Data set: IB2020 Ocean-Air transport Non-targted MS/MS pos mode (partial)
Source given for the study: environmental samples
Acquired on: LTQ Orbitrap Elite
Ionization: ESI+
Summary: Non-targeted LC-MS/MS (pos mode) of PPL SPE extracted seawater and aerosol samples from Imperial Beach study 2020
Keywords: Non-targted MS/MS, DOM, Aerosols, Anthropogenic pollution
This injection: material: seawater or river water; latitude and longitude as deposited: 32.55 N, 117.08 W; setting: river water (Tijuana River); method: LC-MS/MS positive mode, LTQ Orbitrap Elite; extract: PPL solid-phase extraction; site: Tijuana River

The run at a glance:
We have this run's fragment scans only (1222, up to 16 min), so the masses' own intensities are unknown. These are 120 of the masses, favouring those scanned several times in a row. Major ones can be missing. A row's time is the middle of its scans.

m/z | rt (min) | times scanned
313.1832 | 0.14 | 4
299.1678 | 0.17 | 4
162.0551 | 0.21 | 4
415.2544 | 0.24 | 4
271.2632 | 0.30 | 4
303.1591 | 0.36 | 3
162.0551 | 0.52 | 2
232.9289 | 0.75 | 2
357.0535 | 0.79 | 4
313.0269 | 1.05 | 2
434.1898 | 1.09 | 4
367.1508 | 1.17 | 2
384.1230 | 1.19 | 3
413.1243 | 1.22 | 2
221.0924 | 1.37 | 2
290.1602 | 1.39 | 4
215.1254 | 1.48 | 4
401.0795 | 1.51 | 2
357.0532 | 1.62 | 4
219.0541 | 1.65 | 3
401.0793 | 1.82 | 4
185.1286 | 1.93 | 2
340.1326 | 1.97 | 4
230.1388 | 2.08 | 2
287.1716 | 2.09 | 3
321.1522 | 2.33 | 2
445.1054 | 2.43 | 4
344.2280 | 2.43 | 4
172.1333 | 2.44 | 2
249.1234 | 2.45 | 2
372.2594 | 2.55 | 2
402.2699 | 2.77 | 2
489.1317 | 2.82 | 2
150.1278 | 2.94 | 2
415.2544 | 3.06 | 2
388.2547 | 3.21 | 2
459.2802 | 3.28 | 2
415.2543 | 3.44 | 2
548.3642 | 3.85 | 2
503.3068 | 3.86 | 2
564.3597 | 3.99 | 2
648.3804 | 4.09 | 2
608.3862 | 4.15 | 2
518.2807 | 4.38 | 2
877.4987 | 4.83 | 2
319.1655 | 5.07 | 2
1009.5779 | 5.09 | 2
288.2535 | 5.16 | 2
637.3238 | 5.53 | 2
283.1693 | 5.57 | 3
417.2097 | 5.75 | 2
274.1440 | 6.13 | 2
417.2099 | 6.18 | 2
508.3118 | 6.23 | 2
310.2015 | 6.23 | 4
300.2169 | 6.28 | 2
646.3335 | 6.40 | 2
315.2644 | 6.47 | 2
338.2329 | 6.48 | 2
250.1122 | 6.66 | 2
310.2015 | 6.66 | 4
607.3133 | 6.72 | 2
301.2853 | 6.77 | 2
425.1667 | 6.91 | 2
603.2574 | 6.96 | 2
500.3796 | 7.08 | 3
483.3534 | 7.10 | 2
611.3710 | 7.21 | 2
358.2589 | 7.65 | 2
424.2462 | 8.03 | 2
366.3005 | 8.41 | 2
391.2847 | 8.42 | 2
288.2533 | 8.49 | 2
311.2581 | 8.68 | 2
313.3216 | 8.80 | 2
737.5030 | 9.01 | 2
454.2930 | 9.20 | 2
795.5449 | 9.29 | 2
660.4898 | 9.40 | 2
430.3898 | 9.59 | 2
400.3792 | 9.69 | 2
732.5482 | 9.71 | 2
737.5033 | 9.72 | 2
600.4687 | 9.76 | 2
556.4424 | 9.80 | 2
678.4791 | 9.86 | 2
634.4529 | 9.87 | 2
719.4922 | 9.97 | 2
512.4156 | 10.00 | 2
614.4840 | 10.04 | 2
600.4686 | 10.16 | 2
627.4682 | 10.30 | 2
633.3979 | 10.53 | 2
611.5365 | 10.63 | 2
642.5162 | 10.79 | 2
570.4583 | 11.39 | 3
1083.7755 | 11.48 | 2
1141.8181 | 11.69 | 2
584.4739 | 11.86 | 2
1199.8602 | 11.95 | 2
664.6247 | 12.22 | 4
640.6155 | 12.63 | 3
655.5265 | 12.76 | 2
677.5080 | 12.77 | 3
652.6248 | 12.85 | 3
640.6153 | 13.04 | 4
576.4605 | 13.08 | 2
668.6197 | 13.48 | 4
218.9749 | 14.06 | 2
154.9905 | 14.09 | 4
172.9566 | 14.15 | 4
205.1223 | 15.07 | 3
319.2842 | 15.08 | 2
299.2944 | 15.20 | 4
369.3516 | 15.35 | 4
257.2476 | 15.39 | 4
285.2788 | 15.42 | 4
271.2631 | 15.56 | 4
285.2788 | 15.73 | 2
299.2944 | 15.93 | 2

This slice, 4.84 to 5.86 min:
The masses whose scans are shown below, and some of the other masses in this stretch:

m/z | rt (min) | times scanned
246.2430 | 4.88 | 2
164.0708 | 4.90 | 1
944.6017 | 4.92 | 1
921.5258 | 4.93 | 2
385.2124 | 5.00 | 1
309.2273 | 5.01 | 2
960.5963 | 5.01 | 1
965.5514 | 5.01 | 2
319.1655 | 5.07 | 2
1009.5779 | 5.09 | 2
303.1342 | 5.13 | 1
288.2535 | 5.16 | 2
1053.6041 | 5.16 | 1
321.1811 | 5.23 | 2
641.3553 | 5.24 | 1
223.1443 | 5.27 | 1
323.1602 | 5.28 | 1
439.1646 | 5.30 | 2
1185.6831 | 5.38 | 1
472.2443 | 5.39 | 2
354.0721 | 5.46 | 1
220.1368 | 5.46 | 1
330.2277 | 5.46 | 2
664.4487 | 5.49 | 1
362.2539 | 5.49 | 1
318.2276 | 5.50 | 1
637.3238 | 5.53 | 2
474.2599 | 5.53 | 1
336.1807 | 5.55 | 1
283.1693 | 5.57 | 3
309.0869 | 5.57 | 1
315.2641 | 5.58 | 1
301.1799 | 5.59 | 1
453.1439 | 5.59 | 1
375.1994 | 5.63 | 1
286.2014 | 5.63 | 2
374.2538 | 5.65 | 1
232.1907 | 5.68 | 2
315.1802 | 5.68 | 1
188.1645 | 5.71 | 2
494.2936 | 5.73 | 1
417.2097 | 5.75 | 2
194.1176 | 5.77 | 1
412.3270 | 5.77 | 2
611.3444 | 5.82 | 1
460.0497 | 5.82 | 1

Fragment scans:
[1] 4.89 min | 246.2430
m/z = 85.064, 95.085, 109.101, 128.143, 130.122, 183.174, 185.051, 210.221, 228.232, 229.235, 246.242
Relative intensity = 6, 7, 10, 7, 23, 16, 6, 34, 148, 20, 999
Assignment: Composition C14H32NO2+; not identified further.
Peaks:
- 246.242 precursor
- 228.232 C14H30NO+ (H2O lost)
- 210.221 C14H28N+ (2 H2O lost)
- 183.174 C12H23O+
- 130.122 C7H16NO+ (C7H16O lost)
- 128.143 C8H18N+ (C6H14O2 lost)
- 109.101 C8H13+
- 95.085 C7H11+
- 85.064 C5H9O+

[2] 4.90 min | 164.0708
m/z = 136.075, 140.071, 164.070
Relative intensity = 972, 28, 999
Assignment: Composition C9H10NO2+; not identified further.
Peaks:
- 164.070 precursor
- 136.075 C8H10NO+ (CO lost)

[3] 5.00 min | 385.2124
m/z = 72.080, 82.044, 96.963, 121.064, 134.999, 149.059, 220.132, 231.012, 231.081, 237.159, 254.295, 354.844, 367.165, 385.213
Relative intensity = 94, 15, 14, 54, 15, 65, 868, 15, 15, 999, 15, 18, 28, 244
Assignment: Composition C22H29N2O4+; not identified further.
Peaks:
- 385.213 precursor
- 237.159 C13H21N2O2+ (C9H8O2 lost)
- 220.132 C13H18NO2+ (C9H11NO2 lost)
- 149.059 C9H9O2+
- 121.064 C8H9O+
- 72.080 C4H10N+

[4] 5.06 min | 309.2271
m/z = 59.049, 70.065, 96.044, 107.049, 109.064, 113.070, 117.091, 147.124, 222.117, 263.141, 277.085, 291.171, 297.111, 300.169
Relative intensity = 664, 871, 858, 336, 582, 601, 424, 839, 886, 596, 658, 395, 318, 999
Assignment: Small ions: 147.124 C5H15N4O+, 117.091 C6H13O2+, 113.070 C5H9N2O+, 109.064 C7H9O+, 107.049 C7H7O+, 96.044 C5H6NO+, 70.065 C4H8N+, 59.049 C3H7O+. Commonly read as 70.065 (proline immonium), though other structures fit. No formula scored well. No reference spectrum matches.

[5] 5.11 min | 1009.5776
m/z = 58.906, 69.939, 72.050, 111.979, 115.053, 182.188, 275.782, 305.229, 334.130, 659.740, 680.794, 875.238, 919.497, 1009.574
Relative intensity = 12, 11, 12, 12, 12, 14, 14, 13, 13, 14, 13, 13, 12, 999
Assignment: Best ion formula, uncertain: C44H90NaO23+. This ion alone may not settle the call.

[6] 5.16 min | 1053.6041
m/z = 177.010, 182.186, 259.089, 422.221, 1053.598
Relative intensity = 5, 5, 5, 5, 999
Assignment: Best ion formula, uncertain: C46H94NaO24+. This ion alone may not settle the call.

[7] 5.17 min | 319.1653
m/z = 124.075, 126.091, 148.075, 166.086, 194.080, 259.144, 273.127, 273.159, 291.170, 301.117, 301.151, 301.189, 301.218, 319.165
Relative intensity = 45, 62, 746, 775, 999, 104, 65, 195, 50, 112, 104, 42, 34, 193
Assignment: Composition C17H23N2O4+; not identified further.
Peaks:
- 319.165 precursor
- 291.170 C16H23N2O3+ (CO lost)
- 273.159 C16H21N2O2+ (CH2O2 lost)
- 194.080 C10H12NO3+ (C7H11NO lost)
- 166.086 C9H12NO2+ (C8H11NO2 lost)
- 148.075 C9H10NO+ (C8H13NO3 lost)
- 126.091 C7H12NO+ (C10H11NO3 lost)
- 124.075 C7H10NO+ (C10H13NO3 lost)

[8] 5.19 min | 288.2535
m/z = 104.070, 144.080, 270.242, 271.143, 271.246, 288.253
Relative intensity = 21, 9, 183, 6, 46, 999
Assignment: C16H34NO3+; most likely C16H33NO3 as [M+H]+. No structure assigned.
Peaks:
- 288.253 precursor
- 270.242 C16H32NO2+ (H2O lost)
- 104.070 C4H10NO2+ (C12H24O lost)
Structure candidates for C16H33NO3 [M+H]+, most likely first:
- carboxymethyl-(2-hydroxydodecyl)-dimethylazanium, CCCCCCCCCCC(O)C[N+](C)(C)CC(=O)[O-] (0.10)
- 3-hydroxy-N-(2-hydroxyethyl)tetradecanamide, CCCCCCCCCCCC(O)CC(=O)NCCO (in silico) (0.04)
- 3-[2-hydroxydodecyl(methyl)amino]propanoic acid, CCCCCCCCCCC(O)CN(C)CCC(=O)O (0.04)
- other (0.82)

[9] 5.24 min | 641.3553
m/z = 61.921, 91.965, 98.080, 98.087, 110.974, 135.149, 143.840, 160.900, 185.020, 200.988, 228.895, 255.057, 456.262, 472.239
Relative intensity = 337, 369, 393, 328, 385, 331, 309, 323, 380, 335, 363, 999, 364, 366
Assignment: Composition C34H49N4O8+; not identified further. This ion alone may not settle the call.

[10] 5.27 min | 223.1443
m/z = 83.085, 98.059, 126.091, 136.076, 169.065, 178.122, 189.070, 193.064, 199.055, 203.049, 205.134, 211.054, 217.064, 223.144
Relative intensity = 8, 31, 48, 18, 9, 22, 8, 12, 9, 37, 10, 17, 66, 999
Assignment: Best ion formula, uncertain: C12H19N2O2+. This spectrum alone may not be enough to confirm it.

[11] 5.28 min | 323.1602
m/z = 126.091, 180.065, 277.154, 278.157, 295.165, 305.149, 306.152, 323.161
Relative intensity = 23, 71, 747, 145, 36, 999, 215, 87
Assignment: C16H23N2O5+; most likely C16H22N2O5 as [M+H]+. No structure assigned.
Peaks:
- 323.161 precursor
- 305.149 C16H21N2O4+ (H2O lost)
- 277.154 C15H21N2O3+ (CH2O2 lost)
- 180.065 C9H10NO3+ (C7H13NO2 lost)

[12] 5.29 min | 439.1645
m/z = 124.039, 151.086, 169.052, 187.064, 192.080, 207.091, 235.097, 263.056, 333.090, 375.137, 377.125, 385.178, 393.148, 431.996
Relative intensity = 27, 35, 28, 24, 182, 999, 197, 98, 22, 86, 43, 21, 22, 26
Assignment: [M+H]+ of C22H23ClN6O2; a weak lead is CC(O)CCc1nc(Cl)c(CO)n1Cc1ccc(-c2ccccc2-c2nn[nH]n2)cc1 or something close to it.
Peaks:
- 377.125 C20H18ClN6+ (C2H6O2 lost)
- 263.056 C13H12ClN2O2+ (C9H12N4 lost)
- 235.097 C14H11N4+
- 207.091 C14H11N2+
- 192.080 C14H10N+
Structure candidates for C22H23ClN6O2 [M+H]+, most likely first:
- CC(O)CCc1nc(Cl)c(CO)n1Cc1ccc(-c2ccccc2-c2nn[nH]n2)cc1 (0.41)
- CCCC(O)c1nc(Cl)c(CO)n1Cc1ccc(-c2ccccc2-c2nn[nH]n2)cc1 (0.06)
- other (0.53)

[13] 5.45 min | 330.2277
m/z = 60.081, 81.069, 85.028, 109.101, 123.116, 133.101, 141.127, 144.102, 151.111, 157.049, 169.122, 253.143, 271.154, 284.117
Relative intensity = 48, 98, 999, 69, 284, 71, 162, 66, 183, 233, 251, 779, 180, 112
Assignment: acylcarnitine; CAR 10:1;O; C17H31NO5; [M+H]+.
Peaks:
- 271.154 C14H23O5+ (C3H9N lost)
- 253.143 C14H21O4+
- 169.122 C10H17O2+ (C7H15NO3 lost)
- 157.049 C7H9O4+ (C10H23NO lost)
- 151.111 C10H15O+ (C7H17NO4 lost)
- 144.102 C7H14NO2+ (C10H18O3 lost)
- 141.127 C9H17O+ (C8H15NO4 lost)
- 133.101 C10H13+
- 123.116 C9H15+
- 109.101 C8H13+
- 85.028 C4H5O2+
- 81.069 C6H9+
- 60.081 C3H10N+

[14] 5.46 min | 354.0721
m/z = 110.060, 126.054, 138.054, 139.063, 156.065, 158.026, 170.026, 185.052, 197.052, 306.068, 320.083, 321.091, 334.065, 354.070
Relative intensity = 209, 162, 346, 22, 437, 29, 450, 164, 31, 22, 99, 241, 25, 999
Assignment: [M+H]+ of C15H13F2N3O3S. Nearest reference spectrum 4'-O-Demethyl pantoprazole sulfide, COc1c(CSc2nc3ccc(OC(F)F)cc3[nH]2)[nH]ccc1=O; the fit is partial, so an isomer is as likely.
Peaks:
- 354.070 precursor
- 321.091 C15H13F2N3O3+•
- 320.083 C15H12F2N3O3+ (H2S lost)
- 185.052 C8H7F2N2O+ (C7H7NO2S lost)
- 138.054 C7H8NO2+
- 126.054 C6H8NO2+
- 110.060 C6H8NO+

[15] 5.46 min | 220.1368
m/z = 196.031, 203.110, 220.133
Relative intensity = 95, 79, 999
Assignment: Best ion formula, uncertain: C10H22NO2S+. A better scan would help confirm this.

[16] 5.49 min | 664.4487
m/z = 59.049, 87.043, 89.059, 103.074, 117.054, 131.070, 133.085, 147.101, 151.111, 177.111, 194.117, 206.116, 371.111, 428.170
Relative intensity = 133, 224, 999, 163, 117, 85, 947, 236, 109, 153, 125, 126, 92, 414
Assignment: C30H66NO14+; most likely C30H62O14 as [M+NH4]+. No structure assigned. Class: Organooxygen compounds.
Peaks:
- 206.116 C12H16NO2+
- 194.117 C11H16NO2+
- 177.111 C8H17O4+
- 151.111 C10H15O+
- 147.101 C7H15O3+
- 133.085 C6H13O3+
- 131.070 C6H11O3+
- 117.054 C5H9O3+
- 103.074 C5H11O2+
- 89.059 C4H9O2+
- 87.043 C4H7O2+
- 59.049 C3H7O+

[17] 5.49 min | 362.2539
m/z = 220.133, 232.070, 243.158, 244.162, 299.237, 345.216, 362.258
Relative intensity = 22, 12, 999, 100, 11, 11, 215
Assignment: Best ion formula, uncertain: C18H36NO6+.
Peaks:
- 243.158 C13H23O4+ (C5H13NO2 lost)

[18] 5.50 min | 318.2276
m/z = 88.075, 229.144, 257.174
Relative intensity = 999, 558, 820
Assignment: Best ion formula, uncertain: C16H32NO5+.
Peaks:
- 257.174 C14H25O4+ (C2H7NO lost)
- 88.075 C4H10NO+

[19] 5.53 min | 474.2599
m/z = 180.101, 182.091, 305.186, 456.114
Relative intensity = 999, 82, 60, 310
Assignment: Best ion formula, uncertain: C25H36N3O6+.
Peaks:
- 182.091 C8H12N3O2+
- 180.101 C10H14NO2+

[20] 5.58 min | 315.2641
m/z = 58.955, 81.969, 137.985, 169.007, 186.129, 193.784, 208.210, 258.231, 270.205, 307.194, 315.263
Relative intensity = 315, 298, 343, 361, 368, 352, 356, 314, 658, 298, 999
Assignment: Composition C17H35N2O3+; not identified further. A better scan would help confirm this.

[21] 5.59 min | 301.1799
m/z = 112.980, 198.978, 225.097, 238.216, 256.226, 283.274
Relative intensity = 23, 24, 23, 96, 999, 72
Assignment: Best ion formula, uncertain: C19H25O3+. A better scan would help confirm this.

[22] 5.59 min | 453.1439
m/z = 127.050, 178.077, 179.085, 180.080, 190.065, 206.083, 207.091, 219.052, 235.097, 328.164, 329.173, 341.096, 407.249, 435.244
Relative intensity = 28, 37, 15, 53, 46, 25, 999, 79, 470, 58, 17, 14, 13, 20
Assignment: C22H22ClN6O3+; most likely C22H21ClN6O3 as [M+H]+. No structure assigned.
Peaks:
- 235.097 C14H11N4+
- 219.052 C8H12ClN2O3+
- 207.091 C14H11N2+
- 190.065 C14H8N+
- 180.080 C13H10N+
Structure candidates for C22H21ClN6O3 [M+H]+, most likely first:
- CC(O)CCc1nc(Cl)c(C(=O)O)n1Cc1ccc(-c2ccccc2-c2nn[nH]n2)cc1 (in silico) (0.09)
- CCCC(O)c1nc(Cl)c(C(=O)O)n1Cc1ccc(-c2ccccc2-c2nn[nH]n2)cc1 (in silico) (0.03)
- other (0.88)

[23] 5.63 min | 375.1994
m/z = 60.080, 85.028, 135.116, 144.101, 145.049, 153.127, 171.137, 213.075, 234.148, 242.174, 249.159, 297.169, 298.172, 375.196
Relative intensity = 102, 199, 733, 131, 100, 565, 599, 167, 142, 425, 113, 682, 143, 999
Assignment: Small ions: 171.137 C10H19O2+, 153.127 C10H17O+, 145.049 C6H9O4+, 144.101 C7H14NO2+, 135.116 C10H15+, 85.028 C4H5O2+, 60.080 C3H10N+. Commonly read as 85.028 (the acylcarnitine marker), though other structures fit. No formula scored well. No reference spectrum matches.

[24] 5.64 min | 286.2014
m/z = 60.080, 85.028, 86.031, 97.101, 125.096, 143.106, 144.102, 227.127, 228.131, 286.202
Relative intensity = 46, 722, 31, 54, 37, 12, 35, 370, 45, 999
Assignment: CAR 8:1, C15H27NO4, [M+H]+ (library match).
Peaks:
- 286.202 precursor
- 227.127 C12H19O4+ (C3H9N lost)
- 144.102 C7H14NO2+ (C8H14O2 lost)
- 143.106 C8H15O2+ (C7H13NO2 lost)
- 125.096 C8H13O+ (C7H15NO3 lost)
- 97.101 C7H13+ (C8H15NO4 lost)
- 85.028 C4H5O2+

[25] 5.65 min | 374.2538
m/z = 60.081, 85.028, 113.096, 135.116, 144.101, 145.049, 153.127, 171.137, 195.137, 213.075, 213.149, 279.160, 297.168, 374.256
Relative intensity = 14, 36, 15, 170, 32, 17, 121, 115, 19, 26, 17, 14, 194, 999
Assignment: Formula candidates: C19H36NO6+, score 0.78. If C19H36NO6+: fragments: 297.168 C16H25O5+, 195.137 C12H19O2+, 171.137 C10H19O2+, 153.127 C10H17O+, 145.049 C6H9O4+, 144.101 C7H14NO2+, 135.116 C10H15+, 113.096 C7H13O+, 85.028 C4H5O2+, 60.081 C3H10N+. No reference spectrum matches.

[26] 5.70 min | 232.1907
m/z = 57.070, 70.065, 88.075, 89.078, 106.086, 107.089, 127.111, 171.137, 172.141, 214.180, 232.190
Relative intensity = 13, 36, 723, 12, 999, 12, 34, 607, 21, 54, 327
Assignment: [M+H]+ of C12H25NO3, probably N,N-bis(2-hydroxyethyl)octanamide, CCCCCCCC(=O)N(CCO)CCO. Class: Fatty Acyls.
Peaks:
- 232.190 precursor
- 214.180 C12H24NO2+ (H2O lost)
- 171.137 C10H19O2+ (C2H7NO lost)
- 106.086 C4H12NO2+ (C8H14O lost)
- 88.075 C4H10NO+ (C8H16O2 lost)
Structure candidates for C12H25NO3 [M+H]+, most likely first:
- N,N-bis(2-hydroxyethyl)octanamide, CCCCCCCC(=O)N(CCO)CCO (0.78)
- other (0.22)

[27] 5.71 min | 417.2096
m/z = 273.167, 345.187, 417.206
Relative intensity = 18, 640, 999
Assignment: C18H34NaO9+; most likely C18H34O9 as [M+Na]+. No structure assigned.
Peaks:
- 417.206 precursor
- 345.187 C15H30NaO7+ (C3H4O2 lost)
Structure candidates for C18H34O9 [M+Na]+, most likely first:
- C=CCOCCOCCOCCOCCOCCOCCOCCC(=O)O (0.18)
- other (0.82)

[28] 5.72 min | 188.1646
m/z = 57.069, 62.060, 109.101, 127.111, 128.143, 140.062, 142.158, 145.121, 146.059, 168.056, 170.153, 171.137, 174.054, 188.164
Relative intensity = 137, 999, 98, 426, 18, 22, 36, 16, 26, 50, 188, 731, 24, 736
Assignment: Tentatively NAE 8:0, CCCCCCCC(=O)NCCO (C10H21NO2, [M+H]+). Class: Organonitrogen compounds.
Peaks:
- 188.164 precursor
- 171.137 C10H19O2+ (NH3 lost)
- 170.153 C10H20NO+ (H2O lost)
- 127.111 C8H15O+ (C2H7NO lost)
- 109.101 C8H13+
- 62.060 C2H8NO+ (C8H14O lost)
- 57.069 C4H9+ (C6H13NO2 lost)
Structure candidates for C10H21NO2 [M+H]+, most likely first:
- NAE 8:0, CCCCCCCC(=O)NCCO (0.53)
- 2-aminoethyl octanoate, CCCCCCCC(=O)OCCN (in silico) (0.03)
- other (0.44)

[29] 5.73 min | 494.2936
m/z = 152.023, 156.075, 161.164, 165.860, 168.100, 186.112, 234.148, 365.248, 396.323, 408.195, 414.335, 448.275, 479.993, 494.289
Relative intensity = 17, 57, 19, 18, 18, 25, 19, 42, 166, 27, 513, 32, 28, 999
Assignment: Best ion formula, uncertain: C27H44NO5S+. A better scan would help confirm this.
Peaks:
- 494.289 precursor
- 414.335 C27H44NO2+ (SO3 lost)
- 396.323 C27H42NO+ (H2O4S lost)
- 365.248 C22H37O2S+ (C5H7NO3 lost)
- 186.112 C9H16NO3+

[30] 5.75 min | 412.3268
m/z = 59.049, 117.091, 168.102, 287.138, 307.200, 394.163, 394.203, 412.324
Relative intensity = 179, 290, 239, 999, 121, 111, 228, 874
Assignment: Composition C20H46NO7+; not identified further. A better scan would help confirm this.

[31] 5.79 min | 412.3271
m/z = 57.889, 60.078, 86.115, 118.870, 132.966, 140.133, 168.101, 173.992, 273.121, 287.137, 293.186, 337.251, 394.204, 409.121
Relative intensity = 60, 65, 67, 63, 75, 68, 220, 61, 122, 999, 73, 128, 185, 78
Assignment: Best ion formula, uncertain: C20H46NO7+. A better scan would help confirm this.

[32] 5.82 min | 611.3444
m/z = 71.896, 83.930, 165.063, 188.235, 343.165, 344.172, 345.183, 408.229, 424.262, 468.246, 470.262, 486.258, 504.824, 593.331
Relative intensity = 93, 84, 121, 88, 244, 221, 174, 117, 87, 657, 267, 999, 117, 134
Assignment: Neutral losses: H2O to 593.331. Formula candidates: C33H47N4O7+, score 0.29. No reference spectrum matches.

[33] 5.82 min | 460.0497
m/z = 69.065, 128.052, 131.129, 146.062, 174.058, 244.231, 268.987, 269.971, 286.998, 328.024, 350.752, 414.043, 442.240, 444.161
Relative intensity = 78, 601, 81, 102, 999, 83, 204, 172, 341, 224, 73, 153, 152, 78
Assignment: C18H20Cl2N3O5S+; most likely C18H19Cl2N3O5S as [M+H]+. No structure assigned.
Peaks:
- 414.043 C17H18Cl2N3O3S+ (CH2O2 lost)
- 328.024 C13H12Cl2N3O3+ (C5H8O2S lost)
- 286.998 C11H9Cl2N2O3+ (C7H11NO2S lost)
- 268.987 C11H7Cl2N2O2+ (C7H13NO3S lost)
- 174.058 C7H12NO2S+
- 146.062 C6H12NOS+
- 128.052 C6H10NS+
Structure candidates for C18H19Cl2N3O5S [M+H]+, most likely first:
- CC1(C)SC(CNC(=O)c2c(-c3c(Cl)cccc3Cl)noc2CO)NC1C(=O)O (in silico) (0.13)
- Cc1onc(-c2c(Cl)ccc(O)c2Cl)c1C(=O)NCC1NC(C(=O)O)C(C)(C)S1 (in silico) (0.07)
- other (0.80)

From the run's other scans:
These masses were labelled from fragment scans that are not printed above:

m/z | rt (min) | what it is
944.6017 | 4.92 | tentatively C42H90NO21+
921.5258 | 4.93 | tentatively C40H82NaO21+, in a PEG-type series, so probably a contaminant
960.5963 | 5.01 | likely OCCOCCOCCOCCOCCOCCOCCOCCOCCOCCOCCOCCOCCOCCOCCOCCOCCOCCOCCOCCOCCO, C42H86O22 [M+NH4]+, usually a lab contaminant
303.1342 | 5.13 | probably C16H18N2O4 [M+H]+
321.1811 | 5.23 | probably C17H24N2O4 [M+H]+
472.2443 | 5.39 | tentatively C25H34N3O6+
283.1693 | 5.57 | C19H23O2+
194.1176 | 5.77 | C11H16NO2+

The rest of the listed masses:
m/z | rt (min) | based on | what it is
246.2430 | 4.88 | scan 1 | C14H32NO2+
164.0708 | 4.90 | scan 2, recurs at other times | C9H10NO2+ (perhaps background, or a peak's tail)
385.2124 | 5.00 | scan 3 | C22H29N2O4+
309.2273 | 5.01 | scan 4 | not assigned
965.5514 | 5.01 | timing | probably [M+Na]+ of the molecule that gives 960.5963 (C42H86O22), usually a lab contaminant
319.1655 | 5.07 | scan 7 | C17H23N2O4+
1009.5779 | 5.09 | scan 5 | tentatively C44H90NaO23+, in a PEG-type series, so probably a contaminant
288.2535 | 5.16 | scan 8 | probably C16H33NO3 [M+H]+
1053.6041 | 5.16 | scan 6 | tentatively C46H94NaO24+, in a PEG-type series, so probably a contaminant
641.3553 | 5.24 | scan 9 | probably C34H49N4O8+
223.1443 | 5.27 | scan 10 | tentatively C12H19N2O2+
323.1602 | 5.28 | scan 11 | probably C16H22N2O5 [M+H]+
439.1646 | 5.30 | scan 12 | tentatively CC(O)CCc1nc(Cl)c(CO)n1Cc1ccc(-c2ccccc2-c2nn[nH]n2)cc1 or an isomer, C22H23ClN6O2 [M+H]+
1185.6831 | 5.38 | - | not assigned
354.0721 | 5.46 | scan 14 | tentatively 4'-O-Demethyl pantoprazole sulfide or an isomer, C15H13F2N3O3S [M+H]+
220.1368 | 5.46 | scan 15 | tentatively C10H22NO2S+
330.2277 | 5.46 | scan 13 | CAR 10:1;O, C17H31NO5 [M+H]+
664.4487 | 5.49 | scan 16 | probably C30H62O14 [M+NH4]+
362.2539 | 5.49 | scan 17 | tentatively C18H36NO6+
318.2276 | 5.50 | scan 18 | tentatively C16H32NO5+
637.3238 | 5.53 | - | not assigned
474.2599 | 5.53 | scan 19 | tentatively C25H36N3O6+
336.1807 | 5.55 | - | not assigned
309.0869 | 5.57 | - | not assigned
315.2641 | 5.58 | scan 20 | probably C17H35N2O3+
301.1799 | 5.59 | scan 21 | tentatively C19H25O3+
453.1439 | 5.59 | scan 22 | probably C22H21ClN6O3 [M+H]+
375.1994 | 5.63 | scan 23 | not assigned
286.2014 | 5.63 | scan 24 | putatively CAR 8:1, C15H27NO4 [M+H]+
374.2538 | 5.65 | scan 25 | not assigned
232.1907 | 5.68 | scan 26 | likely N,N-bis(2-hydroxyethyl)octanamide, C12H25NO3 [M+H]+, usually a lab contaminant
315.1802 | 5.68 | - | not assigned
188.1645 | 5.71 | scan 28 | tentatively NAE 8:0, C10H21NO2 [M+H]+
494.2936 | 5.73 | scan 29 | tentatively C27H44NO5S+
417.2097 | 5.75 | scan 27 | probably C18H34O9 [M+Na]+
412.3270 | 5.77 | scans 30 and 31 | probably C20H46NO7+
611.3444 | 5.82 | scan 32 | not assigned
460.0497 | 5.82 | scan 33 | probably C18H19Cl2N3O5S [M+H]+

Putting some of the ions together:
- At 5.01 min, 2 masses probably come from one molecule, likely OCCOCCOCCOCCOCCOCCOCCOCCOCCOCCOCCOCCOCCOCCOCCOCCOCCOCCOCCOCCOCCO (C42H86O22), usually a lab contaminant: 960.5963 [M+NH4]+ and 965.5514 [M+Na]+.